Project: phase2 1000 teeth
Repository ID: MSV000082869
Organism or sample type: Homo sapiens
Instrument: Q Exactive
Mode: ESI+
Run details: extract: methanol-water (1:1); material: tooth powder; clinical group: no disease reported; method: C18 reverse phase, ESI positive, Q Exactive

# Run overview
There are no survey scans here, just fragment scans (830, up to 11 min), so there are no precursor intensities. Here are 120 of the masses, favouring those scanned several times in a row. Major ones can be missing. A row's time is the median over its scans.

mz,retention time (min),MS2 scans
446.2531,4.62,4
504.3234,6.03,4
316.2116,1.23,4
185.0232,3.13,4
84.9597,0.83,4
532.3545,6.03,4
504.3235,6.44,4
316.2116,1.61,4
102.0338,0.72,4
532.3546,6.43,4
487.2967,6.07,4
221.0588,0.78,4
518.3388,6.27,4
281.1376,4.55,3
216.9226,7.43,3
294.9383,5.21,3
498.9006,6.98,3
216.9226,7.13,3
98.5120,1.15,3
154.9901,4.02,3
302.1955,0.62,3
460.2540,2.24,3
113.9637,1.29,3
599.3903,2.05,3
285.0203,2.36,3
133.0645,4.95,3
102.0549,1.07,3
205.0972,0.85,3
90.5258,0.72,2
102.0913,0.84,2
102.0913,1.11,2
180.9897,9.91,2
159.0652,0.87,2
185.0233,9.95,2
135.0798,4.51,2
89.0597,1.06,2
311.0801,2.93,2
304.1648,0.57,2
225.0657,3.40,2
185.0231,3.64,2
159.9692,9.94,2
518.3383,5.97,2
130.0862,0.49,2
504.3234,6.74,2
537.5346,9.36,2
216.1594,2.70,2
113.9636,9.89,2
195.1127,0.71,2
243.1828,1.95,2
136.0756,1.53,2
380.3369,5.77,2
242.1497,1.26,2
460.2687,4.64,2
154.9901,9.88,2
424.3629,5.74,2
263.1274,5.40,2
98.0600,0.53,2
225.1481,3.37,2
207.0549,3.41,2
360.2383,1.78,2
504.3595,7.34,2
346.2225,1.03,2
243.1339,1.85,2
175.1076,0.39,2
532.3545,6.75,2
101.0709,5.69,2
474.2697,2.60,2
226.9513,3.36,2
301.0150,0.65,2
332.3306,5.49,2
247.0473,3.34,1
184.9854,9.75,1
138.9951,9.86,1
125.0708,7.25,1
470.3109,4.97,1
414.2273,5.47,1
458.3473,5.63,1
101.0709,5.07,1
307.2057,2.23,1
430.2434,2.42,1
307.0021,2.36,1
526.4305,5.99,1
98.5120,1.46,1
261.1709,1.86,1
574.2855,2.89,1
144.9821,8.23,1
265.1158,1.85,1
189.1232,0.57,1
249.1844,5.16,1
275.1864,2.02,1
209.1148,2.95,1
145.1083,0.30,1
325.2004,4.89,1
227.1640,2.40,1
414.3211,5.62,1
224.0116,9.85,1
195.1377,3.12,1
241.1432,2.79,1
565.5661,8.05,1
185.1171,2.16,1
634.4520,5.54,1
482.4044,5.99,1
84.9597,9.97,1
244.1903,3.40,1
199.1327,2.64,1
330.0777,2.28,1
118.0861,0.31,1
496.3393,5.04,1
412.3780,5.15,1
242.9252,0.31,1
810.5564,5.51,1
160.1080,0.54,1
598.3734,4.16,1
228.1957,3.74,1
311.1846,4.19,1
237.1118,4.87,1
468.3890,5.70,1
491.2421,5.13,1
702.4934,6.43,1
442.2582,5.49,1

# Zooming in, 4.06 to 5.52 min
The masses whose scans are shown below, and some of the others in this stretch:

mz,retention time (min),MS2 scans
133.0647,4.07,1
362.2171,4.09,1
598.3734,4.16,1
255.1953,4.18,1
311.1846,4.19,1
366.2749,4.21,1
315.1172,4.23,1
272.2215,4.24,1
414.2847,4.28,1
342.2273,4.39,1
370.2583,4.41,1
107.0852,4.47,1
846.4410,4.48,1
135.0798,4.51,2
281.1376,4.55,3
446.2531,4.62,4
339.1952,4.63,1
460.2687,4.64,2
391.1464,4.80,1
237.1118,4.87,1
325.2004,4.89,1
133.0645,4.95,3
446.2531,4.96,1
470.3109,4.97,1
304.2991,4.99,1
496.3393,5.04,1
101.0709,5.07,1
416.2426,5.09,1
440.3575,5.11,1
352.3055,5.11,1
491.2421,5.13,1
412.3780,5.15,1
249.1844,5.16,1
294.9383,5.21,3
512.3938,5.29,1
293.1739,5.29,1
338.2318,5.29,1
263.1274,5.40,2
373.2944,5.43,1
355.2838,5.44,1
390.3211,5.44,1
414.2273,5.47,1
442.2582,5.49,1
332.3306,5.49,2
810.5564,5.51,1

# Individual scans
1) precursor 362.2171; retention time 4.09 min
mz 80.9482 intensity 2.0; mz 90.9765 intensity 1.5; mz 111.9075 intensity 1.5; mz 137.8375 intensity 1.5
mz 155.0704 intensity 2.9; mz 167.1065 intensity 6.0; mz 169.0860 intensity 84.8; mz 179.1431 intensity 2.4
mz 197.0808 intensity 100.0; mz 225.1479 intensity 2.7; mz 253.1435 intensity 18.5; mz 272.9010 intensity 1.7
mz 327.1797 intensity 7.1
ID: Best ion formula, uncertain: C17H32NO7+.
Fragment ions: 327.1797 C17H27O6+ (H2O + NH3 lost); 253.1435 C14H21O4+; 197.0808 C10H13O4+; 169.0860 C9H13O3+ (C8H19NO4 lost); 167.1065 C10H15O2+ (C7H17NO5 lost)

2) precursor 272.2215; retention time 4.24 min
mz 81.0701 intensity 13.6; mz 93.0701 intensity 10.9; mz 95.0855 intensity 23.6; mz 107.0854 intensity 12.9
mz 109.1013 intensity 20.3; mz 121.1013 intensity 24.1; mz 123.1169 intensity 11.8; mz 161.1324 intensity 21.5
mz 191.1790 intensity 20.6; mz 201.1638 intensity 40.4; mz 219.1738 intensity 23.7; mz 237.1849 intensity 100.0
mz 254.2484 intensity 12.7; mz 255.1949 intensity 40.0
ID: Ion formula C15H30NO3+; adduct and structure open.
Fragment ions: 255.1949 C15H27O3+ (NH3 lost); 237.1849 C15H25O2+ (H2O + NH3 lost); 219.1738 C15H23O+ (2 H2O + NH3 lost); 201.1638 C15H21+; 191.1790 C14H23+; 161.1324 C12H17+; 123.1169 C9H15+ (C6H15NO3 lost); 121.1013 C9H13+; 109.1013 C8H13+ (C7H17NO3 lost); 107.0854 C8H11+; 95.0855 C7H11+ (C8H19NO3 lost); 93.0701 C7H9+; 81.0701 C6H9+ (C9H21NO3 lost)

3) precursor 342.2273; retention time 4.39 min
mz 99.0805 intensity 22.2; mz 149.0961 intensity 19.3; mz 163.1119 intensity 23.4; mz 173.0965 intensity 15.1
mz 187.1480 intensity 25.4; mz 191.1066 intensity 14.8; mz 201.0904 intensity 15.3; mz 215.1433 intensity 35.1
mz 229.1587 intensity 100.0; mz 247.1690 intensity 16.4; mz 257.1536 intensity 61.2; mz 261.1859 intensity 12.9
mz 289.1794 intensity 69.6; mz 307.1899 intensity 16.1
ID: C18H32NO5+; most likely C18H28O5 as [M+NH4]+. No structure assigned.
Structure candidates for C18H28O5 [M+NH4]+, most likely first: CC=C(C)C1CC=C(C)C(O)CC(=O)CC(OC)C(C)C(=O)O1 12%; other 88%
Fragment ions: 307.1899 C18H27O4+ (H2O + NH3 lost); 289.1794 C18H25O3+ (2 H2O + NH3 lost); 261.1859 C17H25O2+; 257.1536 C17H21O2+; 247.1690 C16H23O2+; 229.1587 C16H21O+; 215.1433 C15H19O+; 187.1480 C14H19+; 173.0965 C12H13O+; 163.1119 C11H15O+ (C7H17NO4 lost); 149.0961 C10H13O+ (C8H19NO4 lost); 99.0805 C6H11O+

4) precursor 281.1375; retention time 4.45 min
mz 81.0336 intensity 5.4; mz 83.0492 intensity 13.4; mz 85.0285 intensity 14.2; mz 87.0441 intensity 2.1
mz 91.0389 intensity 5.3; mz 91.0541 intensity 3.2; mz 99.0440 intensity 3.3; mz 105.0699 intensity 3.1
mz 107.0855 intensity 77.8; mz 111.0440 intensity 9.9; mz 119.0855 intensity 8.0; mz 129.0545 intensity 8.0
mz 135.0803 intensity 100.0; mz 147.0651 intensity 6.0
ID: Ion formula C15H21O5+; adduct and structure open.
Structure candidates for C15H22O6 [M+H-H2O]+, most likely first: Cc1ccc(C2OC(CO)C(O)C(C(O)CO)O2)cc1C 9%; Cc1ccc(C2OCC(O)C(C(O)C(O)CO)O2)c(C)c1 5%; other 86%
Fragment ions: 147.0651 C6H11O4+ (C9H10O lost); 135.0803 C9H11O+ (C6H10O4 lost); 129.0545 C6H9O3+ (C9H12O2 lost); 119.0855 C9H11+ (C6H10O5 lost); 111.0440 C6H7O2+ (C9H14O3 lost); 107.0855 C8H11+ (C7H10O5 lost); 91.0389 C3H7O3+ (C12H14O2 lost); 85.0285 C4H5O2+ (C11H16O3 lost); 83.0492 C5H7O+ (C10H14O4 lost); 81.0336 C5H5O+

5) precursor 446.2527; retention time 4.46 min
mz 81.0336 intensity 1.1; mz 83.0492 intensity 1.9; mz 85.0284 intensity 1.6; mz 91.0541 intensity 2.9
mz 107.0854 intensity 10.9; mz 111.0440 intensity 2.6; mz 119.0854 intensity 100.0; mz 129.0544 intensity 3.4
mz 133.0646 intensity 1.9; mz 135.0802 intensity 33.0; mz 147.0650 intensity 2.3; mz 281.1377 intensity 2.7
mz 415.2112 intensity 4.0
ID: C25H36NO6+; most likely C25H32O6 as [M+NH4]+. No structure assigned.
Structure candidates for C25H32O6 [M+NH4]+, most likely first: Cc1ccc(C2OC(C(O)CO)C3OC(c4ccc(C)c(C)c4)OC(C)C3O2)cc1C 13%; Cc1ccc(C2OC3COC(c4ccc(C(C)C)cc4)OC3C(C(O)CO)O2)cc1C 9%; Cc1ccc(C2OCC3OC(c4ccc(C(C)C)cc4)OC(C(O)CO)C3O2)cc1C 5%; other 73%
Fragment ions: 135.0802 C9H11O+; 119.0854 C9H11+; 107.0854 C8H11+

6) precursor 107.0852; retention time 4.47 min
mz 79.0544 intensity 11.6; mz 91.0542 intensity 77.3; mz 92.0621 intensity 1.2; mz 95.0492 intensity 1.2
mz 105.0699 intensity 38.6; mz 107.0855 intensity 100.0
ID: Ion formula C8H11+; adduct and structure open.
Structure candidates for C8H12O [M+H-H2O]+, most likely first: 2,5-dimethylcyclohexa-2,4-dien-1-ol, CC1=CC=C(C)C(O)C1 7%; 1,5-dimethylcyclohexa-2,4-dien-1-ol, CC1=CC=CC(C)(O)C1 6%; 1,4-dimethylcyclohexa-2,4-dien-1-ol, CC1=CCC(C)(O)C=C1 5%; other 82%
Fragment ions: 107.0855 precursor; 91.0542 C7H7+ (CH4 lost); 79.0544 C6H7+ (C2H4 lost)

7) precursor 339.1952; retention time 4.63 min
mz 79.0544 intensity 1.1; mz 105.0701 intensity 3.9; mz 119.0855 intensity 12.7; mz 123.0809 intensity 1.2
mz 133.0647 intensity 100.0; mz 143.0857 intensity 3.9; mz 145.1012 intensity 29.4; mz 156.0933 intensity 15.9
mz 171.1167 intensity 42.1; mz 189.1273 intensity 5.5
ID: Ion formula C22H27O3+; adduct and structure open. Likely class: Benzene and substituted derivatives.
Fragment ions: 189.1273 C13H17O+ (C9H10O2 lost); 171.1167 C13H15+ (C9H12O3 lost); 156.0933 C12H12+•; 145.1012 C11H13+ (C11H14O3 lost); 133.0647 C9H9O+; 119.0855 C9H11+

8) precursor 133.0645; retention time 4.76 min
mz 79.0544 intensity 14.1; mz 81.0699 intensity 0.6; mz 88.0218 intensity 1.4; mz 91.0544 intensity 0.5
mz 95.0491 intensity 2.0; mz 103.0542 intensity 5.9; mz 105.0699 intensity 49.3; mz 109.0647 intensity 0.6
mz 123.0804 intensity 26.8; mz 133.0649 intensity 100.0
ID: Ion formula C9H9O+; adduct and structure open. Likely class: Benzene and substituted derivatives.
Fragment ions: 133.0649 precursor; 105.0699 C8H9+ (CO lost); 103.0542 C8H7+ (CH2O lost); 79.0544 C6H7+ (C3H2O lost)

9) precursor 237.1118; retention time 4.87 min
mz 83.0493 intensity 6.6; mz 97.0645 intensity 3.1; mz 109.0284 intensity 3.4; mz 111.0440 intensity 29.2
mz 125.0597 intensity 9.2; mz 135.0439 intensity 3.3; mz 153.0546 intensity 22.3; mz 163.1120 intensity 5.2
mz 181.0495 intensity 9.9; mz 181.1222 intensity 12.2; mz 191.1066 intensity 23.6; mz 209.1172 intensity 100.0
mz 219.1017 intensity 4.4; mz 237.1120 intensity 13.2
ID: Ion formula C13H17O4+; adduct and structure open.
Fragment ions: 237.1120 precursor; 219.1017 C13H15O3+ (H2O lost); 209.1172 C12H17O3+ (CO lost); 191.1066 C12H15O2+ (CH2O2 lost); 181.1222 C11H17O2+ (C2O2 lost); 181.0495 C9H9O4+ (C4H8 lost); 163.1120 C11H15O+ (C2H2O3 lost); 153.0546 C8H9O3+ (C5H8O lost); 125.0597 C7H9O2+ (C6H8O2 lost); 111.0440 C6H7O2+ (C7H10O2 lost); 83.0493 C5H7O+ (C8H10O3 lost)

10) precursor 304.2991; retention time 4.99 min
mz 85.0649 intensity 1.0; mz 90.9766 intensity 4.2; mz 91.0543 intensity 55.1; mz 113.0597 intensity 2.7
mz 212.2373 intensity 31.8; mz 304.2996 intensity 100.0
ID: Benzododecinium, CCCCCCCCCCCC[N+](C)(C)Cc1ccccc1 or a close isomer (C21H38N, [M]+). Likely class: Benzene and substituted derivatives.
Fragment ions: 304.2996 precursor; 212.2373 C14H30N+ (C7H8 lost); 91.0543 C7H7+

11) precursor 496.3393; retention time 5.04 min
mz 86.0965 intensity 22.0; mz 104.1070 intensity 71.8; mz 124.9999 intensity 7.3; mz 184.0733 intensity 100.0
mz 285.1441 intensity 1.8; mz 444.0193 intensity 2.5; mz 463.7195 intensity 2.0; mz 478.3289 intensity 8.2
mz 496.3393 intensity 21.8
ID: [M+H]+ of LPC 16:0, C24H50NO7P (rule-based lipid annotation). Branching and the place of the chain on the backbone are not determined.
Fragment ions: 496.3393 precursor; 478.3289 C24H49NO6P+ (H2O lost); 184.0733 C5H15NO4P+; 124.9999 C2H6O4P+; 104.1070 C5H14NO+; 86.0965 C5H12N+

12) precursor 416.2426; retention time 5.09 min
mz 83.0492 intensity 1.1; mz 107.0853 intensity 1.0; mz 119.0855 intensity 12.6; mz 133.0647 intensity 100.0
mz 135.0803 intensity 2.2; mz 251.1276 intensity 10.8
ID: Ion formula C24H34NO5+; adduct and structure open.
Fragment ions: 251.1276 C14H19O4+ (C10H15NO lost); 133.0647 C9H9O+; 119.0855 C9H11+

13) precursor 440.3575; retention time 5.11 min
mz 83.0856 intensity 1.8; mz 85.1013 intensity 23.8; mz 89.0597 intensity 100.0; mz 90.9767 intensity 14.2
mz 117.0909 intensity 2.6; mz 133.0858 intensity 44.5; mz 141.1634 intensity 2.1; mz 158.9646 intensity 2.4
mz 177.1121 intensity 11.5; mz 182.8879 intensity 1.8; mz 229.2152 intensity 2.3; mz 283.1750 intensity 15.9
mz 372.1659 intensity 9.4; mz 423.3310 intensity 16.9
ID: C22H50NO7+; most likely C22H46O7 as [M+NH4]+. No structure assigned. Likely class: Organooxygen compounds.
Structure candidates for C22H46O7 [M+NH4]+, most likely first: CCCCCCCCCCOCCOCCOCCOCCOCCOCCO 45%; CC(C)CCCCCCCOCCOCCOCCOCCOCCOCCO 6%; other 49%
Fragment ions: 423.3310 C22H47O7+ (NH3 lost); 283.1750 C12H27O7+ (C10H23N lost); 177.1121 C8H17O4+; 133.0858 C6H13O3+; 89.0597 C4H9O2+; 85.1013 C6H13+

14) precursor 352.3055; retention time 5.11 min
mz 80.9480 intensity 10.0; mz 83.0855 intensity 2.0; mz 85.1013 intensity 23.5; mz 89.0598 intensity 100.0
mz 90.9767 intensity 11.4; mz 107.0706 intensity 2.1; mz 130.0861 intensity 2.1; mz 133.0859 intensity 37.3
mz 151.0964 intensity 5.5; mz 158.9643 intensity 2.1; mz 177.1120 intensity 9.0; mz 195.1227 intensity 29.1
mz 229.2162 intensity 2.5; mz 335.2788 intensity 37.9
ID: C18H42NO5+; most likely C18H38O5 as [M+NH4]+. No structure assigned. Likely class: Organooxygen compounds.
Structure candidates for C18H38O5 [M+NH4]+, most likely first: 2-[2-[2-(2-decoxyethoxy)ethoxy]ethoxy]ethanol, CCCCCCCCCCOCCOCCOCCOCCO 37%; 2-[2-[2-[2-(8-methylnonoxy)ethoxy]ethoxy]ethoxy]ethanol, CC(C)CCCCCCCOCCOCCOCCOCCO 5%; other 58%
Fragment ions: 335.2788 C18H39O5+ (NH3 lost); 195.1227 C8H19O5+ (C10H23N lost); 151.0964 C6H15O4+; 85.1013 C6H13+

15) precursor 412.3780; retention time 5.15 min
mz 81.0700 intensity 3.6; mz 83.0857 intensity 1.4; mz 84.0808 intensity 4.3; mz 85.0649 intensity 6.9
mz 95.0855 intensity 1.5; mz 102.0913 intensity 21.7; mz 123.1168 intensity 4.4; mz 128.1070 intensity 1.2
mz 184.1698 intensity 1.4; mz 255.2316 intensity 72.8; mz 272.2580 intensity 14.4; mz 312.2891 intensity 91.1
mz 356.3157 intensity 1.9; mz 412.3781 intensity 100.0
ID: C25H50NO3+; most likely C25H49NO3 as [M+H]+. No structure assigned. Likely class: Fatty Acyls.
Structure candidates for C25H49NO3 [M+H]+, most likely first: CCCCCCCCCCCCCC(=O)OCCN1C(C)(C)CC(O)CC1(C)C (in silico) 18%; other 82%
Fragment ions: 412.3781 precursor; 312.2891 C19H38NO2+ (C6H12O lost); 272.2580 C16H34NO2+ (C9H16O lost); 255.2316 C16H31O2+ (C9H19NO lost); 123.1168 C9H15+; 102.0913 C5H12NO+; 85.0649 C5H9O+; 84.0808 C5H10N+

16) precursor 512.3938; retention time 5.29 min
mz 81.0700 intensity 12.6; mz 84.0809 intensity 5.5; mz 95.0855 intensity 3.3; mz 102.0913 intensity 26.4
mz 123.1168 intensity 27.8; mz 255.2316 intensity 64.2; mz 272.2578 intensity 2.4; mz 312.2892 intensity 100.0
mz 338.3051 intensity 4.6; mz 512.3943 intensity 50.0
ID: Best ion formula, uncertain: C29H54NO6+.
Fragment ions: 512.3943 precursor; 338.3051 C21H40NO2+ (C8H14O4 lost); 312.2892 C19H38NO2+; 255.2316 C16H31O2+; 123.1168 C9H15+; 102.0913 C5H12NO+; 84.0809 C5H10N+; 81.0700 C6H9+

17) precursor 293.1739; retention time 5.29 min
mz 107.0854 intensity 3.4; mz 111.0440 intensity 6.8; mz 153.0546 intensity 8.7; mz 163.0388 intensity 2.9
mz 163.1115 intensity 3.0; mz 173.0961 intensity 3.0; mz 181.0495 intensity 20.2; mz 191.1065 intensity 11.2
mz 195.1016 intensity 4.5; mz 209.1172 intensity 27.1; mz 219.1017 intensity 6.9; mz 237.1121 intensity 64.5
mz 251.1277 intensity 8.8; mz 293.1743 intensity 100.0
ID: Ion formula C17H25O4+; adduct and structure open.
Fragment ions: 293.1743 precursor; 251.1277 C14H19O4+ (C3H6 lost); 237.1121 C13H17O4+ (C4H8 lost); 219.1017 C13H15O3+ (C4H10O lost); 209.1172 C12H17O3+ (C5H8O lost); 195.1016 C11H15O3+ (C6H10O lost); 191.1065 C12H15O2+ (C5H10O2 lost); 181.0495 C9H9O4+ (C8H16 lost); 173.0961 C12H13O+ (C5H12O3 lost); 163.1115 C11H15O+ (C6H10O3 lost); 163.0388 C9H7O3+ (C8H18O lost); 153.0546 C8H9O3+ (C9H16O lost); 111.0440 C6H7O2+ (C11H18O2 lost); 107.0854 C8H11+ (C9H14O4 lost)

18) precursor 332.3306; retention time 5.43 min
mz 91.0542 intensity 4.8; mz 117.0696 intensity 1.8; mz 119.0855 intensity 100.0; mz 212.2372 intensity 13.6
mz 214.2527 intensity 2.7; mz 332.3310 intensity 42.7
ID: Ion formula C23H42N+; adduct and structure open. Likely class: Benzene and substituted derivatives.
Fragment ions: 332.3310 precursor; 212.2372 C14H30N+ (C9H12 lost); 119.0855 C9H11+; 91.0542 C7H7+

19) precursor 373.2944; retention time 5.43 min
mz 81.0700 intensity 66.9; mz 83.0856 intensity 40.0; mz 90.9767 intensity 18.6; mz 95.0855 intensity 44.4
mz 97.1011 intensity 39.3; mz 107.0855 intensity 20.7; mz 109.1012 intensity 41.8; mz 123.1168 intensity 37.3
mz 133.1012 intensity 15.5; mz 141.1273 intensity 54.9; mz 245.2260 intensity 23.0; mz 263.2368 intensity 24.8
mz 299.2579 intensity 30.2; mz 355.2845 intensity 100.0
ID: Tentatively the lipid MG 18:1;O (C21H40O5, [M+H]+).
Fragment ions: 355.2845 C21H39O4+ (H2O lost); 299.2579 C18H35O3+ (C3H6O2 lost); 263.2368 C18H31O+; 245.2260 C18H29+; 141.1273 C9H17O+; 133.1012 C10H13+; 123.1168 C9H15+; 109.1012 C8H13+; 107.0855 C8H11+; 97.1011 C7H13+; 95.0855 C7H11+; 83.0856 C6H11+; 81.0700 C6H9+

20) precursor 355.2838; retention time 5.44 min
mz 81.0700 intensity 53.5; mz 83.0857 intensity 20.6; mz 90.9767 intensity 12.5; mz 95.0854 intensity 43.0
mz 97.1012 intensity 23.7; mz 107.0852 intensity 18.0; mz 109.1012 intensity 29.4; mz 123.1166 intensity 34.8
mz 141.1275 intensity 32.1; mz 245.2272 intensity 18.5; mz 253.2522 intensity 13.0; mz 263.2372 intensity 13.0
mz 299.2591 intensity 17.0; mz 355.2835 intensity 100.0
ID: Appears at about the same time as scan 19, and together they fit one molecule, C21H40O5, as [M+H]+ there and [M+H-H2O]+ here. The ion is then C21H39O4+.
Fragment ions: 355.2835 precursor; 299.2591 C18H35O3+ (C3H4O lost); 263.2372 C18H31O+ (C3H8O3 lost); 253.2522 C17H33O+ (C4H6O3 lost); 245.2272 C18H29+; 141.1275 C9H17O+; 123.1166 C9H15+; 109.1012 C8H13+; 107.0852 C8H11+; 97.1012 C7H13+; 95.0854 C7H11+; 83.0857 C6H11+; 81.0700 C6H9+

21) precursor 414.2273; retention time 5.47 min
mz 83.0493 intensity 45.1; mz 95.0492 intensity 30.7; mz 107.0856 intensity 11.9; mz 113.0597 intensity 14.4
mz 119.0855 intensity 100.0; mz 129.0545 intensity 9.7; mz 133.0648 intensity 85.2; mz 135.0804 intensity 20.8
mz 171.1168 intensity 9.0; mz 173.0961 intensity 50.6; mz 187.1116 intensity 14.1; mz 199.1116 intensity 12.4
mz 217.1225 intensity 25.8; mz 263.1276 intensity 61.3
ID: Ion formula C24H32NO5+; adduct and structure open.
Fragment ions: 263.1276 C15H19O4+ (C9H13NO lost); 217.1225 C14H17O2+ (C10H15NO3 lost); 199.1116 C14H15O+; 187.1116 C13H15O+; 173.0961 C12H13O+; 171.1168 C13H15+; 135.0804 C9H11O+; 133.0648 C9H9O+; 129.0545 C6H9O3+; 119.0855 C9H11+; 113.0597 C6H9O2+; 107.0856 C8H11+; 95.0492 C6H7O+; 83.0493 C5H7O+

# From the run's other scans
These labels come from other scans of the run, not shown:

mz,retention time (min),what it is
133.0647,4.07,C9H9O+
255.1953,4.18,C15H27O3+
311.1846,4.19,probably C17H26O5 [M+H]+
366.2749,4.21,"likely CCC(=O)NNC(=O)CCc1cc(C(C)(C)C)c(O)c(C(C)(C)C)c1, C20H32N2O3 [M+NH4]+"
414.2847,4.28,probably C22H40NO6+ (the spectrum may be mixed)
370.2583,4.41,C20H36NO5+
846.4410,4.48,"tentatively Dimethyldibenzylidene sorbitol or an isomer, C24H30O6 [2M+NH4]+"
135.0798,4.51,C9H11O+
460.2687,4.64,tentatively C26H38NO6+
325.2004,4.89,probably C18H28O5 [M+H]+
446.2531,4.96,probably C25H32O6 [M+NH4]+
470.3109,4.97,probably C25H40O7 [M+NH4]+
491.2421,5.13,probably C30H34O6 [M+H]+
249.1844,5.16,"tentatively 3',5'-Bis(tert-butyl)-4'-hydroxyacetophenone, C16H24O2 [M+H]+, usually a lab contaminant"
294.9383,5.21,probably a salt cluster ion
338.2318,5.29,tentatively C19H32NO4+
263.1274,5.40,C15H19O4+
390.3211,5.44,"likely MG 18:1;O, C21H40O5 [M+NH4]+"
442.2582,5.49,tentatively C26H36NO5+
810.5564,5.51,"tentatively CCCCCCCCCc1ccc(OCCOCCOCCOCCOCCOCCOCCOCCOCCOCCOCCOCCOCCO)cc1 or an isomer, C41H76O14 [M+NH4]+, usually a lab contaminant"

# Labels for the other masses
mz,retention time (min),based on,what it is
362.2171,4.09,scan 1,tentatively C17H32NO7+
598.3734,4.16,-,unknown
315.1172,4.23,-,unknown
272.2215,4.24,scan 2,C15H30NO3+
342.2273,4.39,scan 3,probably C18H28O5 [M+NH4]+
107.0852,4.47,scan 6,C8H11+
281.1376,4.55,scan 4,C15H21O5+
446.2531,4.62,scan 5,probably C25H32O6 [M+NH4]+
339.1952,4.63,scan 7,C22H27O3+
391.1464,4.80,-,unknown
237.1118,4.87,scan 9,C13H17O4+
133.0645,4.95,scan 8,C9H9O+
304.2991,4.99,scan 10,"Benzododecinium or an isomer, C21H38N [M]+, usually a lab contaminant"
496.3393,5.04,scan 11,"LPC 16:0, C24H50NO7P [M+H]+"
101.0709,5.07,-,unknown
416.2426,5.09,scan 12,C24H34NO5+
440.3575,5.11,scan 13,probably C22H46O7 [M+NH4]+
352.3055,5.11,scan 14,probably C18H38O5 [M+NH4]+
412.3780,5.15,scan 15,probably C25H49NO3 [M+H]+
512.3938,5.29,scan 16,tentatively C29H54NO6+
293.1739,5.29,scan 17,C17H25O4+
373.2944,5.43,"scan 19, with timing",probably [M+H]+ of the molecule that gives 390.3211 (likely MG 18:1;O)
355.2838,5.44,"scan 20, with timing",probably [M+H-H2O]+ of the molecule that gives 390.3211 (likely MG 18:1;O)
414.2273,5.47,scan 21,C24H32NO5+
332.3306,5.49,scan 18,C23H42N+

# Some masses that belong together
- At 5.44 min, 3 masses probably come from one molecule, likely MG 18:1;O (C21H40O5): 390.3211 [M+NH4]+, 373.2944 [M+H]+ and 355.2838 [M+H-H2O]+.